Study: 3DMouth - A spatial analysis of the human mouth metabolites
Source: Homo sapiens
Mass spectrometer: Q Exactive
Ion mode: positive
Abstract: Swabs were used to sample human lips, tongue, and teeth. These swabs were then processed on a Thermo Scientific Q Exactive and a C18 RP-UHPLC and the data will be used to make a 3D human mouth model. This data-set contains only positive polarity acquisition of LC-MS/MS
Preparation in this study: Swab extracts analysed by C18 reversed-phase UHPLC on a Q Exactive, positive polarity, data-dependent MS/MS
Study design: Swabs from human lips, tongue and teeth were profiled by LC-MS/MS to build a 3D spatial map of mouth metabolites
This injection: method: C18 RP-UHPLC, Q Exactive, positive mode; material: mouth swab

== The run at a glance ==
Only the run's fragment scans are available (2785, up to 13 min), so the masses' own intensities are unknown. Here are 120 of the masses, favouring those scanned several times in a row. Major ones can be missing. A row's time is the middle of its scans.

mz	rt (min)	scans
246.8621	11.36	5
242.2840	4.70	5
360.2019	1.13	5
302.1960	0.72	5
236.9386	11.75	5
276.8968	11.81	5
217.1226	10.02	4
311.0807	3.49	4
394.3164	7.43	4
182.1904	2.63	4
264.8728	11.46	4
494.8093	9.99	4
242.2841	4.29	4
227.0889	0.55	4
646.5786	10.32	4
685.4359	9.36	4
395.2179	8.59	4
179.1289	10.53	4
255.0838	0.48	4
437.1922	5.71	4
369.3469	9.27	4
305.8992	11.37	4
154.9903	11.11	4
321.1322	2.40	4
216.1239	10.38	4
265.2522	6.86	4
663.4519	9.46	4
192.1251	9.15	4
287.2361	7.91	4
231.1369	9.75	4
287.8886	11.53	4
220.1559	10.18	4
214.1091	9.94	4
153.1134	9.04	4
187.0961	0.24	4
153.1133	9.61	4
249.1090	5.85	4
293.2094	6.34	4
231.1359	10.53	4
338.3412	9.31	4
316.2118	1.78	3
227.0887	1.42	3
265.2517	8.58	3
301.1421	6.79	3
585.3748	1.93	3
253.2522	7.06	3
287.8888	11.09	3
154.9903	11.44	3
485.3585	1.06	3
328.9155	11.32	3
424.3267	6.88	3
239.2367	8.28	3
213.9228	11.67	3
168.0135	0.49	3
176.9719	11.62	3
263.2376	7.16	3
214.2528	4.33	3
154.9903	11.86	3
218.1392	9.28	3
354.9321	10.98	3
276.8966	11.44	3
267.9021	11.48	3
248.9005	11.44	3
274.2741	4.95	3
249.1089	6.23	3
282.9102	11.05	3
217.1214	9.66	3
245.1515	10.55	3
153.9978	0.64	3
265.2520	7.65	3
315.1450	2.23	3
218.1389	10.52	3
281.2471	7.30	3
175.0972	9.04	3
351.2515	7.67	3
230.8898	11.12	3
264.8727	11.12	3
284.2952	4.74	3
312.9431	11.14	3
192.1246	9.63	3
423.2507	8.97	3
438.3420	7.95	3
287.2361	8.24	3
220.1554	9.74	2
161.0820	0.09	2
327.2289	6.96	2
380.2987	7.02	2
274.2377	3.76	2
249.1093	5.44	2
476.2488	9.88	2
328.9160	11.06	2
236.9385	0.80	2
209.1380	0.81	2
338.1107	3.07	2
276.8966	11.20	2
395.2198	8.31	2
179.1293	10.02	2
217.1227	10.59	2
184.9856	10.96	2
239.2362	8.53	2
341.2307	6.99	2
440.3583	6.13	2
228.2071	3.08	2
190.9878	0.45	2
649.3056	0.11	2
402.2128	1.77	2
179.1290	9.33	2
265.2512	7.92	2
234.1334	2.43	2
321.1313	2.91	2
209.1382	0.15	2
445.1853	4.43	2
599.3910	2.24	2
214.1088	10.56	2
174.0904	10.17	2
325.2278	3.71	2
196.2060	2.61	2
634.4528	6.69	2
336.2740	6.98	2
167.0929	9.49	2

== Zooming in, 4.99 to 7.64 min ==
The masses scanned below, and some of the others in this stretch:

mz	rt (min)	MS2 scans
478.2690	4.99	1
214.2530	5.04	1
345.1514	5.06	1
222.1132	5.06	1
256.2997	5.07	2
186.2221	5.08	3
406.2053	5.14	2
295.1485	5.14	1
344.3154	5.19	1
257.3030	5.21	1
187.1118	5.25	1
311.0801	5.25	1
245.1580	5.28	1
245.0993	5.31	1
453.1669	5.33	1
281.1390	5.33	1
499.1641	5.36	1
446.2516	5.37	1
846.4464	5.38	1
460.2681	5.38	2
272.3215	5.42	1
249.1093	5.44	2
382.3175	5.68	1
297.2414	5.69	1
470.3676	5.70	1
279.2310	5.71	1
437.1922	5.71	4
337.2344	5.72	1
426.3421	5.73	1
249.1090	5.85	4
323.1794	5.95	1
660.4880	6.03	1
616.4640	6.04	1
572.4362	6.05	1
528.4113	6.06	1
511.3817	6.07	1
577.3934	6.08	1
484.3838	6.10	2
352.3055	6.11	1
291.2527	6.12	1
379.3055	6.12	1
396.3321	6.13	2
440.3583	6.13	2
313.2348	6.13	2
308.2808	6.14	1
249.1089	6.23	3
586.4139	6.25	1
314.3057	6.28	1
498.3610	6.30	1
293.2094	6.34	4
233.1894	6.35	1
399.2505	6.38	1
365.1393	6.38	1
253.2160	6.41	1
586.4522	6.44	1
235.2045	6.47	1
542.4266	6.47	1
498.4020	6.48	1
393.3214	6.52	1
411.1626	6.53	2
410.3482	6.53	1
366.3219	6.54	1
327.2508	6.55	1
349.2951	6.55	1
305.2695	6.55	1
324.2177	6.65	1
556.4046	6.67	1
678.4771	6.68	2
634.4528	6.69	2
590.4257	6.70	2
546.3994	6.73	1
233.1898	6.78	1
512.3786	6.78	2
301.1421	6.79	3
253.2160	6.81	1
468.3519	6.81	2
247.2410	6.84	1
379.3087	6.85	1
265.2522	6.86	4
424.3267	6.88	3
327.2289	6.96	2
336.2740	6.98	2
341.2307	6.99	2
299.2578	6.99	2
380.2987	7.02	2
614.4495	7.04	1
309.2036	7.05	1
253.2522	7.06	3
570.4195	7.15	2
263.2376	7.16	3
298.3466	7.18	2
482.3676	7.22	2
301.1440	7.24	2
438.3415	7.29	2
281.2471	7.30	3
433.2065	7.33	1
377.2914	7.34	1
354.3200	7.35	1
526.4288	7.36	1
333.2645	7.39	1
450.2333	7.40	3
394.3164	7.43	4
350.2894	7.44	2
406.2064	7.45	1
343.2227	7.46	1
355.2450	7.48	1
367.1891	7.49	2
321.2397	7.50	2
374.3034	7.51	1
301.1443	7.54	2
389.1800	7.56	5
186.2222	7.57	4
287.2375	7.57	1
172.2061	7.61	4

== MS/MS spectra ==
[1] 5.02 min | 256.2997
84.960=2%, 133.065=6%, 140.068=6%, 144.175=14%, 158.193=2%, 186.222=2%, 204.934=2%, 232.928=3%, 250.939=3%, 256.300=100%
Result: Composition C17H38N+; not identified further. A better scan would help confirm this.

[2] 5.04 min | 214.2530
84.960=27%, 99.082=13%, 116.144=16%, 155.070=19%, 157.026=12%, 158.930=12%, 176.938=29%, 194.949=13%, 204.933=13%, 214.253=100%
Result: Tentative composition C14H32N+. The call may need more than this one scan. Some main peaks are unassigned, so the spectrum may be mixed.

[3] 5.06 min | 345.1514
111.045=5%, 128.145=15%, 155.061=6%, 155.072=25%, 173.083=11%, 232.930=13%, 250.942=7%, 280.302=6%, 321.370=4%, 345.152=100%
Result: Composition C14H26NaO8+; not identified further. Another ion of the same compound would help confirm this.

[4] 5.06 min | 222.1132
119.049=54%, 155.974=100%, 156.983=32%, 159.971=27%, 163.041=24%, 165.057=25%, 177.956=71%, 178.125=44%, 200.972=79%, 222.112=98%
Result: Composition C12H16NO3+; not identified further. Some main peaks are unassigned, so the spectrum may be mixed.

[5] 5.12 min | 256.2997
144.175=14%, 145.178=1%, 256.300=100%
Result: Composition C17H38N+; not identified further. Confidence 1.00. Class: Organonitrogen compounds.
Peaks:
  256.300 = C17H38N+ precursor
  144.175 = C9H22N+ (loss of C8H16)

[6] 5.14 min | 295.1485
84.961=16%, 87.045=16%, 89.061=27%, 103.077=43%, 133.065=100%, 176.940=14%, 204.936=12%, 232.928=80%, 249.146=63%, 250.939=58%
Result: Losses from the precursor: CH2O2 to 249.146. Low-mass fragments fit 89.061 C4H9O2+, 87.045 C4H7O2+. No formula scored well. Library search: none.

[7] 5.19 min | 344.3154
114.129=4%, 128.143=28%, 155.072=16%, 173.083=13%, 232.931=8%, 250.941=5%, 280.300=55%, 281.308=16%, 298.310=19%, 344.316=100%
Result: [M+H]+ of C20H41NO3; a weak lead is CCCCCCCCCCCCCCCCNC(C(=O)O)C(C)O or something close to it. Confidence 0.60.
Peaks:
  344.316 = C20H42NO3+ precursor
  298.310 = C19H40NO+ (loss of CH2O2)
  280.300 = C19H38N+ (loss of CH2O2 + H2O)
  128.143 = C8H18N+
  114.129 = C7H16N+

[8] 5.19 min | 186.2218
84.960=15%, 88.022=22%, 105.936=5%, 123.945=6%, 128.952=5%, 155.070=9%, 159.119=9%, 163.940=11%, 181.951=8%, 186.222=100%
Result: Tentative composition C12H28N+. The call may need more than this one scan.

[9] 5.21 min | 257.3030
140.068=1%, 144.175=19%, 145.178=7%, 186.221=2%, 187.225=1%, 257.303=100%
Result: Composition C17H38N+; not identified further. Confidence 0.98. Class: Organonitrogen compounds. The selected precursor is its M+1 isotope peak.

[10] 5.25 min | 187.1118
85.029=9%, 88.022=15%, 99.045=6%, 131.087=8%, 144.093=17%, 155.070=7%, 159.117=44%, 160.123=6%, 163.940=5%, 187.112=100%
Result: Tentative composition C13H15O+. A better scan would help confirm this. Confidence 0.75.
Peaks:
  187.112 = C13H15O+ precursor
  159.117 = C12H15+ (loss of CO)
  131.087 = C10H11+ (loss of C3H4O)

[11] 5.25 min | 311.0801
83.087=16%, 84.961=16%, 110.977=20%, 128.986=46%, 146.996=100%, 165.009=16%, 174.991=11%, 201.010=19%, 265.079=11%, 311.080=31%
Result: Low-mass fragments fit 83.087 C6H11+. Tentative formulas, best first: C12H15N4O4S+ 0.27. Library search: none.

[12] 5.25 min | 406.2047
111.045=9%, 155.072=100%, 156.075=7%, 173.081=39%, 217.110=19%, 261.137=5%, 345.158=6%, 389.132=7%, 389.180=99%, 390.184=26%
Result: [M+NH4]+ of C18H28O9; a weak lead is 1,4,7,14,17-pentaoxacyclotricosane-8,13,18,23-tetrone, O=C1CCCCC(=O)OCCOC(=O)CCCCC(=O)OCCOCCO1 or something close to it. Confidence 0.51.
Peaks:
  389.180 = C18H29O9+ (loss of NH3)
  345.158 = C16H25O8+ (loss of C2H7NO)
  173.081 = C8H13O4+
  155.072 = C8H11O3+
  111.045 = C6H7O2+
Ranked candidates for C18H28O9 [M+NH4]+:
  1,4,7,14,17-pentaoxacyclotricosane-8,13,18,23-tetrone, O=C1CCCCC(=O)OCCOC(=O)CCCCC(=O)OCCOCCO1 36%
  other 64%

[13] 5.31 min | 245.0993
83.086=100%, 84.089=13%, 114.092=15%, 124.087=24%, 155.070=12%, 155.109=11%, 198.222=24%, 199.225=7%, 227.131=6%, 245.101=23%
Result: Low-mass fragments fit 155.109 C9H15O2+, 83.086 C6H11+. No formula scored well. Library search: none.

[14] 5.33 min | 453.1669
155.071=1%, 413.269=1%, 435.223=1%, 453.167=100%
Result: Tentative composition C24H30KO6+. Another ion of the same compound would help confirm this.

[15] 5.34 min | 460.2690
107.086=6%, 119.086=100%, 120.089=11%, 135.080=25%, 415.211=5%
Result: Tentative composition C26H38NO6+. A better scan would help confirm this. Confidence 0.78.
Peaks:
  415.211 = C24H31O6+ (loss of C2H7N)
  135.080 = C9H11O+
  119.086 = C9H11+
  107.086 = C8H11+

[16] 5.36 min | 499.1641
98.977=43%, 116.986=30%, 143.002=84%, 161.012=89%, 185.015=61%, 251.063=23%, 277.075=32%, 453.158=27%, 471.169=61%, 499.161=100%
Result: Losses from the precursor: CO to 471.169, CH2O2 to 453.158. No formula scored well. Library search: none.

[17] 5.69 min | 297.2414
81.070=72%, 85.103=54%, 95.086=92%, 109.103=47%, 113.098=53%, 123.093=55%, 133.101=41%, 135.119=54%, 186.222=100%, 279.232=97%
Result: Composition C18H33O3+; not identified further. Confidence 0.98.
Peaks:
  279.232 = C18H31O2+ (loss of H2O)
  135.119 = C10H15+ (loss of C8H18O3)
  133.101 = C10H13+
  113.098 = C7H13O+ (loss of C11H20O2)
  109.103 = C8H13+ (loss of C10H20O3)
  95.086 = C7H11+
  85.103 = C6H13+
  81.070 = C6H9+

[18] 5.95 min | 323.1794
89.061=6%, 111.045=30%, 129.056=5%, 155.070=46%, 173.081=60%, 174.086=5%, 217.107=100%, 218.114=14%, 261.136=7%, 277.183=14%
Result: Low-mass fragments fit 89.061 C4H9O2+. Tentative formulas, best first: C13H27N2O7+ 0.13. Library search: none.

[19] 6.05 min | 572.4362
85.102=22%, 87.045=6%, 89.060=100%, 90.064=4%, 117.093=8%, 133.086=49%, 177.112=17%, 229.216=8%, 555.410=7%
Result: [M+NH4]+ of C28H58O10; a weak lead is CCCCCCCCCCOCCOCCOCCOCCOCCOCCOCCOCCOCCO or something close to it. Confidence 0.52. Class: Organooxygen compounds.
Peaks:
  555.410 = C28H59O10+ (loss of NH3)
  229.216 = C14H29O2+
  177.112 = C8H17O4+
  133.086 = C6H13O3+
  117.093 = C6H13O2+
  89.060 = C4H9O2+
  87.045 = C4H7O2+
  85.102 = C6H13+

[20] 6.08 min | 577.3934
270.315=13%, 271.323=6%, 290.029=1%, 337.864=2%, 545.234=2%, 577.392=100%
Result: Appears at about the same time as scan 19, and the two masses fit one molecule, C28H58O10, as [M+NH4]+ there and [M+Na]+ here. That would make the ion C28H58NaO10+.

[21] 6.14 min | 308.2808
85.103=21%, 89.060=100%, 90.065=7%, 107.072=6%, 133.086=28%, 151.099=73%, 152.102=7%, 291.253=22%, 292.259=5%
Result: [M+NH4]+ of C16H34O4; a weak lead is 2-[2-(2-decoxyethoxy)ethoxy]ethanol, CCCCCCCCCCOCCOCCOCCO or something close to it. Confidence 0.56. Class: Organooxygen compounds.
Peaks:
  291.253 = C16H35O4+ (loss of NH3)
  151.099 = C6H15O4+ (loss of C10H23N)
  107.072 = C4H11O3+
  85.103 = C6H13+

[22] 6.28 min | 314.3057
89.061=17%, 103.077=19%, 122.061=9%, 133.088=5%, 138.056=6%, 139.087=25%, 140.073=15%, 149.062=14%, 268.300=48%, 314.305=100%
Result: Losses from the precursor: CH2O2 to 268.300. Low-mass fragments fit 89.061 C4H9O2+. No formula scored well. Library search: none.

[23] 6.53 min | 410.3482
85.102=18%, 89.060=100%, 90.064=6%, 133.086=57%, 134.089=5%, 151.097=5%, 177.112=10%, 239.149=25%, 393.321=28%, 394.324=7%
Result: [M+NH4]+ of C21H44O6; a weak lead is 2-[2-[2-[2-(2-undecoxyethoxy)ethoxy]ethoxy]ethoxy]ethanol, CCCCCCCCCCCOCCOCCOCCOCCOCCO or something close to it. Confidence 0.66.
Peaks:
  393.321 = C21H45O6+ (loss of NH3)
  239.149 = C10H23O6+ (loss of C11H25N)
  151.097 = C6H15O4+
  85.102 = C6H13+

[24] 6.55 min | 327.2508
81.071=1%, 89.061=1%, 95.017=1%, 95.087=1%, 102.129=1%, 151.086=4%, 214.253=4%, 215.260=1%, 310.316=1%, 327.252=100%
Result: Composition C17H36NaO4+; not identified further. Another ion of the same compound would help confirm this.

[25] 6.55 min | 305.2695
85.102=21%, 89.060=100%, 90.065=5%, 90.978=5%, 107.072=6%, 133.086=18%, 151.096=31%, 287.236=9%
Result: [M+H]+ of C17H36O4; probably 2-[2-(2-undecoxyethoxy)ethoxy]ethanol, CCCCCCCCCCCOCCOCCOCCO or a near isomer. Confidence 0.70. Class: Organooxygen compounds.
Peaks:
  151.096 = C6H15O4+ (loss of C11H22)
  107.072 = C4H11O3+ (loss of C13H26O)
  85.102 = C6H13+

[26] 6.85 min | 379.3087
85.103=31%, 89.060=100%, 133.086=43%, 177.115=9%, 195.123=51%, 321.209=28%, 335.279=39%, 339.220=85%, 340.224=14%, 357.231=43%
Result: Low-mass fragments fit 89.060 C4H9O2+, 85.103 C6H13+. No formula scored well. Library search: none.

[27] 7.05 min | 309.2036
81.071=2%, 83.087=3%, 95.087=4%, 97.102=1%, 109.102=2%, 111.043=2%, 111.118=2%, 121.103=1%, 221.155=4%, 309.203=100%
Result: Low-mass fragments fit 121.103 C9H13+, 111.118 C8H15+, 109.102 C8H13+, 97.102 C7H13+, 95.087 C7H11+, 83.087 C6H11+, 81.071 C6H9+. Tentative formulas, best first: C18H29O4+ 0.16. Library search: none.

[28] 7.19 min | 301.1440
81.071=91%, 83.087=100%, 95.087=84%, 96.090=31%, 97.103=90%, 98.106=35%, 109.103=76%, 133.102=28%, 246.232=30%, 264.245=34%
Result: Tentative formulas, best first: C18H21O4+ 0.66. If right, neutral C18H20O4, [M+H]+. Under C18H21O4+: fragments: 133.102 C10H13+, 109.103 C8H13+, 97.103 C7H13+, 95.087 C7H11+, 83.087 C6H11+, 81.071 C6H9+. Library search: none.

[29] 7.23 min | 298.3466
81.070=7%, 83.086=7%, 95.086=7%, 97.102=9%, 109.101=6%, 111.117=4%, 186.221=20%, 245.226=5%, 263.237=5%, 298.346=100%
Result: Tentative composition C20H44N+. A better scan would help confirm this.

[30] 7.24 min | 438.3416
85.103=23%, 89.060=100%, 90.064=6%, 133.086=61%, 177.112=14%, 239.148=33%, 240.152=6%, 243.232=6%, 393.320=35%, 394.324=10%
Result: Tentative composition C22H48NO7+. The call may need more than this one scan. Confidence 0.58.
Peaks:
  393.320 = C21H45O6+ (loss of CH3NO)
  243.232 = C15H31O2+ (loss of C7H17NO5)
  239.148 = C10H23O6+ (loss of C12H25NO)
  177.112 = C8H17O4+
  133.086 = C6H13O3+
  89.060 = C4H9O2+
  85.103 = C6H13+

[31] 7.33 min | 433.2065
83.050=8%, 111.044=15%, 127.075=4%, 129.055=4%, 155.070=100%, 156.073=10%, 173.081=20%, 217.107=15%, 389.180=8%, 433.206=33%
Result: Tentatively 1,4,7,14,17,20-hexaoxacyclohexacosane-8,13,21,26-tetrone, O=C1CCCCC(=O)OCCOCCOC(=O)CCCCC(=O)OCCOCCO1 (C20H32O10, [M+H]+). Confidence 0.67. Class: Carboxylic acids and derivatives.
Peaks:
  433.206 = C20H33O10+ precursor
  389.180 = C18H29O9+ (loss of C2H4O)
  217.107 = C10H17O5+
  173.081 = C8H13O4+
  155.070 = C8H11O3+
  129.055 = C6H9O3+
  127.075 = C7H11O2+
  111.044 = C6H7O2+
  83.050 = C5H7O+
Ranked candidates for C20H32O10 [M+H]+:
  1,4,7,14,17,20-hexaoxacyclohexacosane-8,13,21,26-tetrone, O=C1CCCCC(=O)OCCOCCOC(=O)CCCCC(=O)OCCOCCO1 67%
  other 33%

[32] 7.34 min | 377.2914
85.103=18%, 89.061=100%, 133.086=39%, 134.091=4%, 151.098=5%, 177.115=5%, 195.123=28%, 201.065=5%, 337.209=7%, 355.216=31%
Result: C20H41O6+; most likely C20H40O6 as [M+H]+. No structure assigned. A better scan would help confirm this. Confidence 0.89.
Peaks:
  195.123 = C8H19O5+ (loss of C12H22O)
  177.115 = C8H17O4+
  151.098 = C6H15O4+
  133.086 = C6H13O3+
  89.061 = C4H9O2+
  85.103 = C6H13+

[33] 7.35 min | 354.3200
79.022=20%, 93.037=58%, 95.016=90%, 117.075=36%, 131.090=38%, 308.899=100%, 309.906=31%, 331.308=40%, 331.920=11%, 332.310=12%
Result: No formula scored well. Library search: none.

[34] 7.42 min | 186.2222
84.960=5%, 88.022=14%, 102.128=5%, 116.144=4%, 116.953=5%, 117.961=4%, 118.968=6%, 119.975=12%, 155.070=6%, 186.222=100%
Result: Tentative composition C12H28N+. A better scan would help confirm this.

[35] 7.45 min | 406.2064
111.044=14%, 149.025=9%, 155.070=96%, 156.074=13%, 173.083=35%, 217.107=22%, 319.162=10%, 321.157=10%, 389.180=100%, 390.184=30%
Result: [M+NH4]+ of C18H28O9; a weak lead is 1,4,7,14,17-pentaoxacyclotricosane-8,13,18,23-tetrone, O=C1CCCCC(=O)OCCOC(=O)CCCCC(=O)OCCOCCO1 or something close to it. Confidence 0.52. Class: Carboxylic acids and derivatives.
Peaks:
  389.180 = C18H29O9+ (loss of NH3)
  321.157 = C14H25O8+ (loss of C4H7NO)
  217.107 = C10H17O5+ (loss of C8H15NO4)
  173.083 = C8H13O4+
  155.070 = C8H11O3+
  149.025 = C8H5O3+
  111.044 = C6H7O2+
Ranked candidates for C18H28O9 [M+NH4]+:
  1,4,7,14,17-pentaoxacyclotricosane-8,13,18,23-tetrone, O=C1CCCCC(=O)OCCOC(=O)CCCCC(=O)OCCOCCO1 37%
  other 63%

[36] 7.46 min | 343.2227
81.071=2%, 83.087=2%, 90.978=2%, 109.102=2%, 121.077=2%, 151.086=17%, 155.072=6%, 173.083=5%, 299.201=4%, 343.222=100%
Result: Low-mass fragments fit 109.102 C8H13+, 83.087 C6H11+, 81.071 C6H9+. Tentative formulas, best first: C17H31N2O5+ 0.40. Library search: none.

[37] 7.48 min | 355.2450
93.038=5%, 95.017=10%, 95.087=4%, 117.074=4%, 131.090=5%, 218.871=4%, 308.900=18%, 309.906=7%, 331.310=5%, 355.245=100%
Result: Tentative composition C18H36NaO5+. Another ion of the same compound would help confirm this.

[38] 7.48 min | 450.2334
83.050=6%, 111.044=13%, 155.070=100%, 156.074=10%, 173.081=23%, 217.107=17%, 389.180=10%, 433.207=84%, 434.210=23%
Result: Likely 1,4,7,14,17,20-hexaoxacyclohexacosane-8,13,21,26-tetrone, O=C1CCCCC(=O)OCCOCCOC(=O)CCCCC(=O)OCCOCCO1 (C20H32O10, [M+NH4]+). Confidence 0.74. Class: Carboxylic acids and derivatives.
Peaks:
  433.207 = C20H33O10+ (loss of NH3)
  389.180 = C18H29O9+ (loss of C2H7NO)
  217.107 = C10H17O5+
  173.081 = C8H13O4+
  155.070 = C8H11O3+
  111.044 = C6H7O2+
  83.050 = C5H7O+
Ranked candidates for C20H32O10 [M+NH4]+:
  1,4,7,14,17,20-hexaoxacyclohexacosane-8,13,21,26-tetrone, O=C1CCCCC(=O)OCCOCCOC(=O)CCCCC(=O)OCCOCCO1 74%
  other 26%

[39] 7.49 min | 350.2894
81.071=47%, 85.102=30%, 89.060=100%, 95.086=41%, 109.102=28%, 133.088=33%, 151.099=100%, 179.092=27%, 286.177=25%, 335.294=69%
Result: C18H40NO5+; most likely C18H36O5 as [M+NH4]+. No structure assigned. A better scan would help confirm this. Confidence 0.91.
Peaks:
  179.092 = C7H15O5+ (loss of C11H25N)
  151.099 = C6H15O4+ (loss of C12H25NO)
  109.102 = C8H13+
  95.086 = C7H11+
  85.102 = C6H13+
  81.071 = C6H9+
Ranked candidates for C18H36O5 [M+NH4]+:
  CCCCCCCCCCCOCCOCCOCCOC=O (in silico) 14%
  other 86%

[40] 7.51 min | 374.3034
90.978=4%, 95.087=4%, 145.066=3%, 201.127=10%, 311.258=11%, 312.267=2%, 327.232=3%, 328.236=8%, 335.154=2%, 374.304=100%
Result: Tentative composition C22H41NNaO2+. Another ion of the same compound would help confirm this. Confidence 0.88.
Peaks:
  374.304 = C22H41NNaO2+ precursor
  95.087 = C7H11+
  90.978 = C3NaO2+

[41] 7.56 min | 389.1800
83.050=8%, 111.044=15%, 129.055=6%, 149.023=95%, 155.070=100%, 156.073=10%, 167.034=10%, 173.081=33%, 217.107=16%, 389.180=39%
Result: Tentatively 1,4,7,14,17-pentaoxacyclotricosane-8,13,18,23-tetrone, O=C1CCCCC(=O)OCCOC(=O)CCCCC(=O)OCCOCCO1 (C18H28O9, [M+H]+). Confidence 0.65.
Peaks:
  389.180 = C18H29O9+ precursor
  217.107 = C10H17O5+ (loss of C8H12O4)
  173.081 = C8H13O4+
  167.034 = C8H7O4+
  155.070 = C8H11O3+
  149.023 = C8H5O3+
  129.055 = C6H9O3+
  111.044 = C6H7O2+
  83.050 = C5H7O+
Ranked candidates for C18H28O9 [M+H]+:
  1,4,7,14,17-pentaoxacyclotricosane-8,13,18,23-tetrone, O=C1CCCCC(=O)OCCOC(=O)CCCCC(=O)OCCOCCO1 65%
  other 35%

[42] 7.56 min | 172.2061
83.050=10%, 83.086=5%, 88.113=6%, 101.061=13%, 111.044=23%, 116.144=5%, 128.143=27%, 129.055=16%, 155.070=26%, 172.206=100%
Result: Tentative composition C11H26N+. The call may need more than this one scan.

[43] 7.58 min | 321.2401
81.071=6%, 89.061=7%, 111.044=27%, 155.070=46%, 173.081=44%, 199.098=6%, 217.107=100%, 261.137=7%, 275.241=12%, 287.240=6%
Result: Low-mass fragments fit 89.061 C4H9O2+, 81.071 C6H9+. No formula scored well. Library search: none.

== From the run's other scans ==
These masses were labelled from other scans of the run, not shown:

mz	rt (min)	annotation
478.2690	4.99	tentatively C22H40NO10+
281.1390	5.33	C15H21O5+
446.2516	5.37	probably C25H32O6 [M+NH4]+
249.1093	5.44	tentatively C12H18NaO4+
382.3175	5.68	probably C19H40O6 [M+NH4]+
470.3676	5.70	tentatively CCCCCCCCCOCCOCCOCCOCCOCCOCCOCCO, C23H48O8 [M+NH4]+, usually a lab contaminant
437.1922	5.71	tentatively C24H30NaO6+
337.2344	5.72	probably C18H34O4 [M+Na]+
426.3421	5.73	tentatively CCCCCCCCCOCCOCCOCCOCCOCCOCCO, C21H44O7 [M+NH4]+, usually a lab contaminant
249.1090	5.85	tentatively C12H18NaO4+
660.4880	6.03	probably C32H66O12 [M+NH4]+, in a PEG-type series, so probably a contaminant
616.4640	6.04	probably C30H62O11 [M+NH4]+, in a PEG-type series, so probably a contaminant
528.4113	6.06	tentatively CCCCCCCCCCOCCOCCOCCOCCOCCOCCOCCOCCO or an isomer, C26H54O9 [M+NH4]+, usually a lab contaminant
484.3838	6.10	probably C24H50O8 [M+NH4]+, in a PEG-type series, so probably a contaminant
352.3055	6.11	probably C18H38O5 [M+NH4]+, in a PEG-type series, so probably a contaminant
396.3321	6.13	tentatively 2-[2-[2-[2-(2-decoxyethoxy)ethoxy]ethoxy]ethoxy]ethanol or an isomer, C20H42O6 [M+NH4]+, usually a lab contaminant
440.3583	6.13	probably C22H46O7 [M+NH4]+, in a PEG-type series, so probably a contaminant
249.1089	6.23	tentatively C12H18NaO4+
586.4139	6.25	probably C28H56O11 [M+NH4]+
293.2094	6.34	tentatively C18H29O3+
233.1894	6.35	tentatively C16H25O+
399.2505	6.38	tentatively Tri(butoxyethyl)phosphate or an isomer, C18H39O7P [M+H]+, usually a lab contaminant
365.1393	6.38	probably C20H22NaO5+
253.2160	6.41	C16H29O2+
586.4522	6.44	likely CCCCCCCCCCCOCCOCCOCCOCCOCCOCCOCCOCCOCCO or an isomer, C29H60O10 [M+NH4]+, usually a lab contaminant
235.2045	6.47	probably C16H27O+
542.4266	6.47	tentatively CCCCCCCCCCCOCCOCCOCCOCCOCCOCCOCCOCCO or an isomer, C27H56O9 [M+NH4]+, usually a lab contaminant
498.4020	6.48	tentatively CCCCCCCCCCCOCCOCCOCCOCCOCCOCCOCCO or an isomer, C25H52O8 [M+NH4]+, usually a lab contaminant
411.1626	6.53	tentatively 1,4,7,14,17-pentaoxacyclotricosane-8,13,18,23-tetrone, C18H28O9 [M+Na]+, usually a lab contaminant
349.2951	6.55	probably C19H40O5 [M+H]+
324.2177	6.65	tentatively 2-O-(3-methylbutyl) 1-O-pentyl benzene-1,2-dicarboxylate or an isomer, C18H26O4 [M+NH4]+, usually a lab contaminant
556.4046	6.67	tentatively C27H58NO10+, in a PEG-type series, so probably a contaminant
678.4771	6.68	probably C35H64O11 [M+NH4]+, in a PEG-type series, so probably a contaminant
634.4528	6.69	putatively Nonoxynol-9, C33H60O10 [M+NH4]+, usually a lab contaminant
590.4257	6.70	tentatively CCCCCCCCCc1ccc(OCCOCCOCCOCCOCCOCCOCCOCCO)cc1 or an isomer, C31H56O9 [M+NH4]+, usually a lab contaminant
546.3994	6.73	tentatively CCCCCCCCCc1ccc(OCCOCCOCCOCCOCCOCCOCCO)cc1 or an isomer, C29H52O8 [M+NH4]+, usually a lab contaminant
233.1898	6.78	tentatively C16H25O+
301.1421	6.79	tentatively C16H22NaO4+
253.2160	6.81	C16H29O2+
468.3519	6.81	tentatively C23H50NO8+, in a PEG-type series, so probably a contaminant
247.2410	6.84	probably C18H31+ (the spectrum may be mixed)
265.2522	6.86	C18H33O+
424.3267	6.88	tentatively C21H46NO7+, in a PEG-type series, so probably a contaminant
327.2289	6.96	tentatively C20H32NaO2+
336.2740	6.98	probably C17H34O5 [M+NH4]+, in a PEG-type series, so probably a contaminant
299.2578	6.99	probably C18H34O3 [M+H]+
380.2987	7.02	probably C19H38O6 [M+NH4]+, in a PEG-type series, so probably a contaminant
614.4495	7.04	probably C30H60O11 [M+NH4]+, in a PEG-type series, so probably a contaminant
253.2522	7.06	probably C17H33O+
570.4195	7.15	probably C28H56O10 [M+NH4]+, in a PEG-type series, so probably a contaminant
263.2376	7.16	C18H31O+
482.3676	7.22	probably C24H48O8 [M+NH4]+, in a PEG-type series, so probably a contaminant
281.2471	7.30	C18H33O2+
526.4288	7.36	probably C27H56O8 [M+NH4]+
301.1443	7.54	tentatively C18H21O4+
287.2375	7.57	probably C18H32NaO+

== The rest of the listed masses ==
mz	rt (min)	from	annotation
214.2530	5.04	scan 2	tentatively C14H32N+ (the spectrum may be mixed)
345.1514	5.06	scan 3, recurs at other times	probably C14H26NaO8+ (perhaps background, or a peak's tail)
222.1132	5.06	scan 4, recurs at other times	probably C12H16NO3+ (the spectrum may be mixed) (perhaps background, or a peak's tail)
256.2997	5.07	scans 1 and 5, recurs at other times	probably C17H38N+ (perhaps background, or a peak's tail)
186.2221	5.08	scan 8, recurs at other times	tentatively C12H28N+ (perhaps background, or a peak's tail)
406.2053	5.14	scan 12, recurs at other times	tentatively 1,4,7,14,17-pentaoxacyclotricosane-8,13,18,23-tetrone or an isomer, C18H28O9 [M+NH4]+, usually a lab contaminant (perhaps background, or a peak's tail)
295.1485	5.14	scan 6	unknown
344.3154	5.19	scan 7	tentatively CCCCCCCCCCCCCCCCNC(C(=O)O)C(C)O or an isomer, C20H41NO3 [M+H]+
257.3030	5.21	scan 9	perhaps an isotope peak of C17H38N+
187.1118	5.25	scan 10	tentatively C13H15O+
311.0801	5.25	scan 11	unknown
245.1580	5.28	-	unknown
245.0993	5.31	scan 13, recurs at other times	unknown (perhaps background, or a peak's tail)
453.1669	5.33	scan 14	tentatively C24H30KO6+
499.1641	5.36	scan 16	unknown
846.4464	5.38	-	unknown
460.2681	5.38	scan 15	tentatively C26H38NO6+
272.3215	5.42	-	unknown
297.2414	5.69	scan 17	C18H33O3+
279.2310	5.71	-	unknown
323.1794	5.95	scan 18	unknown
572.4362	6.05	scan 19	tentatively CCCCCCCCCCOCCOCCOCCOCCOCCOCCOCCOCCOCCO or an isomer, C28H58O10 [M+NH4]+, usually a lab contaminant
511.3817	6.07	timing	probably [M+H]+ of the molecule that gives 528.4113 (tentatively CCCCCCCCCCOCCOCCOCCOCCOCCOCCOCCOCCO or an isomer), usually a lab contaminant
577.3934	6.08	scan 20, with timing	probably [M+Na]+ of the molecule that gives 572.4362 (tentatively CCCCCCCCCCOCCOCCOCCOCCOCCOCCOCCOCCOCCO or an isomer), usually a lab contaminant
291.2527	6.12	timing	probably [M+H]+ of the molecule that gives 308.2808 (tentatively 2-[2-(2-decoxyethoxy)ethoxy]ethanol or an isomer), usually a lab contaminant
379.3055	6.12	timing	probably [M+H]+ of the molecule that gives 396.3321 (C20H42O6), usually a lab contaminant
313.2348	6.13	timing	probably [M+Na]+ of the molecule that gives 308.2808 (tentatively 2-[2-(2-decoxyethoxy)ethoxy]ethanol or an isomer), usually a lab contaminant
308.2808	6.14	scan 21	tentatively 2-[2-(2-decoxyethoxy)ethoxy]ethanol or an isomer, C16H34O4 [M+NH4]+, usually a lab contaminant
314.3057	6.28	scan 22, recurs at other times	unknown (perhaps background, or a peak's tail)
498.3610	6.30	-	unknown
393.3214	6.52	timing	probably [M+H]+ of the molecule that gives 410.3482 (C21H44O6), usually a lab contaminant
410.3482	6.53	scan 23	tentatively 2-[2-[2-[2-(2-undecoxyethoxy)ethoxy]ethoxy]ethoxy]ethanol or an isomer, C21H44O6 [M+NH4]+, usually a lab contaminant
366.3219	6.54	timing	probably [M+NH4]+ of the molecule that gives 349.2951 (C19H40O5)
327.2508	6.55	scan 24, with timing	probably [M+Na]+ of the molecule that gives 305.2695 (likely 2-[2-(2-undecoxyethoxy)ethoxy]ethanol or an isomer), usually a lab contaminant
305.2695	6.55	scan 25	likely 2-[2-(2-undecoxyethoxy)ethoxy]ethanol or an isomer, C17H36O4 [M+H]+, usually a lab contaminant
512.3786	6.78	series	likely a PEG-type polymer or detergent, in a series 44.026 Da apart in neutral mass
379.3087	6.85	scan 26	unknown
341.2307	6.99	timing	probably [M+Na]+ of the molecule that gives 336.2740 (C17H34O5), in a PEG-type series, so probably a contaminant
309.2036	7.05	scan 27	unknown
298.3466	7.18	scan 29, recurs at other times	tentatively C20H44N+ (perhaps background, or a peak's tail)
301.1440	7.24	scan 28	unknown
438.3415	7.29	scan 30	tentatively C22H48NO7+, in a PEG-type series, so probably a contaminant
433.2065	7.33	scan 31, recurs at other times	tentatively 1,4,7,14,17,20-hexaoxacyclohexacosane-8,13,21,26-tetrone, C20H32O10 [M+H]+, usually a lab contaminant (perhaps background, or a peak's tail)
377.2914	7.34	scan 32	probably C20H40O6 [M+H]+
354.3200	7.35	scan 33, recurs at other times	unknown (perhaps background, or a peak's tail)
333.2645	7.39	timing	probably [M+H]+ of the molecule that gives 350.2894 (C18H36O5), in a PEG-type series, so probably a contaminant
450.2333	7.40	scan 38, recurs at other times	likely 1,4,7,14,17,20-hexaoxacyclohexacosane-8,13,21,26-tetrone, C20H32O10 [M+NH4]+, usually a lab contaminant (perhaps background, or a peak's tail)
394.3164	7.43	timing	probably [M+NH4]+ of the molecule that gives 377.2914 (C20H40O6)
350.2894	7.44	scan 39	probably C18H36O5 [M+NH4]+, in a PEG-type series, so probably a contaminant
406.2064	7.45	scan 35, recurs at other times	tentatively 1,4,7,14,17-pentaoxacyclotricosane-8,13,18,23-tetrone or an isomer, C18H28O9 [M+NH4]+, usually a lab contaminant (perhaps background, or a peak's tail)
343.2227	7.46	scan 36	unknown
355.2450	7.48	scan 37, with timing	probably [M+Na]+ of the molecule that gives 350.2894 (C18H36O5), in a PEG-type series, so probably a contaminant
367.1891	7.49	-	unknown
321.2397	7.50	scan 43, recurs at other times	unknown (perhaps background, or a peak's tail)
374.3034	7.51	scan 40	tentatively C22H41NNaO2+
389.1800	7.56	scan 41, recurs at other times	tentatively 1,4,7,14,17-pentaoxacyclotricosane-8,13,18,23-tetrone, C18H28O9 [M+H]+, usually a lab contaminant (perhaps background, or a peak's tail)
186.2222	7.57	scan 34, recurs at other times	tentatively C12H28N+ (perhaps background, or a peak's tail)
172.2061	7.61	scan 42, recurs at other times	tentatively C11H26N+ (perhaps background, or a peak's tail)

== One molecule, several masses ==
- At 6.05 min, 2 masses probably come from one molecule, tentatively CCCCCCCCCCOCCOCCOCCOCCOCCOCCOCCOCCOCCO or an isomer (C28H58O10), usually a lab contaminant: 572.4362 [M+NH4]+ and 577.3934 [M+Na]+.
- At 6.06 min, 2 masses probably come from one molecule, tentatively CCCCCCCCCCOCCOCCOCCOCCOCCOCCOCCOCCO or an isomer (C26H54O9), usually a lab contaminant: 528.4113 [M+NH4]+ and 511.3817 [M+H]+.
- At 6.13 min, 2 masses probably come from one molecule, tentatively 2-[2-[2-[2-(2-decoxyethoxy)ethoxy]ethoxy]ethoxy]ethanol or an isomer (C20H42O6), usually a lab contaminant: 396.3321 [M+NH4]+ and 379.3055 [M+H]+.
- At 6.14 min, 3 masses probably come from one molecule, tentatively 2-[2-(2-decoxyethoxy)ethoxy]ethanol or an isomer (C16H34O4), usually a lab contaminant: 308.2808 [M+NH4]+, 291.2527 [M+H]+ and 313.2348 [M+Na]+.
- At 6.53 min, 2 masses probably come from one molecule, tentatively 2-[2-[2-[2-(2-undecoxyethoxy)ethoxy]ethoxy]ethoxy]ethanol or an isomer (C21H44O6), usually a lab contaminant: 410.3482 [M+NH4]+ and 393.3214 [M+H]+.
- At 6.55 min, 2 masses probably come from one molecule, C19H40O5: 349.2951 [M+H]+ and 366.3219 [M+NH4]+.
- At 6.55 min, 2 masses probably come from one molecule, likely 2-[2-(2-undecoxyethoxy)ethoxy]ethanol or an isomer (C17H36O4), usually a lab contaminant: 305.2695 [M+H]+ and 327.2508 [M+Na]+.
- At 6.98 min, 2 masses probably come from one molecule, C17H34O5, in a PEG-type series, so probably a contaminant: 336.2740 [M+NH4]+ and 341.2307 [M+Na]+.
- At 7.34 min, 2 masses probably come from one molecule, C20H40O6: 377.2914 [M+H]+ and 394.3164 [M+NH4]+.
- At 7.44 min, 3 masses probably come from one molecule, C18H36O5, in a PEG-type series, so probably a contaminant: 350.2894 [M+NH4]+, 333.2645 [M+H]+ and 355.2450 [M+Na]+.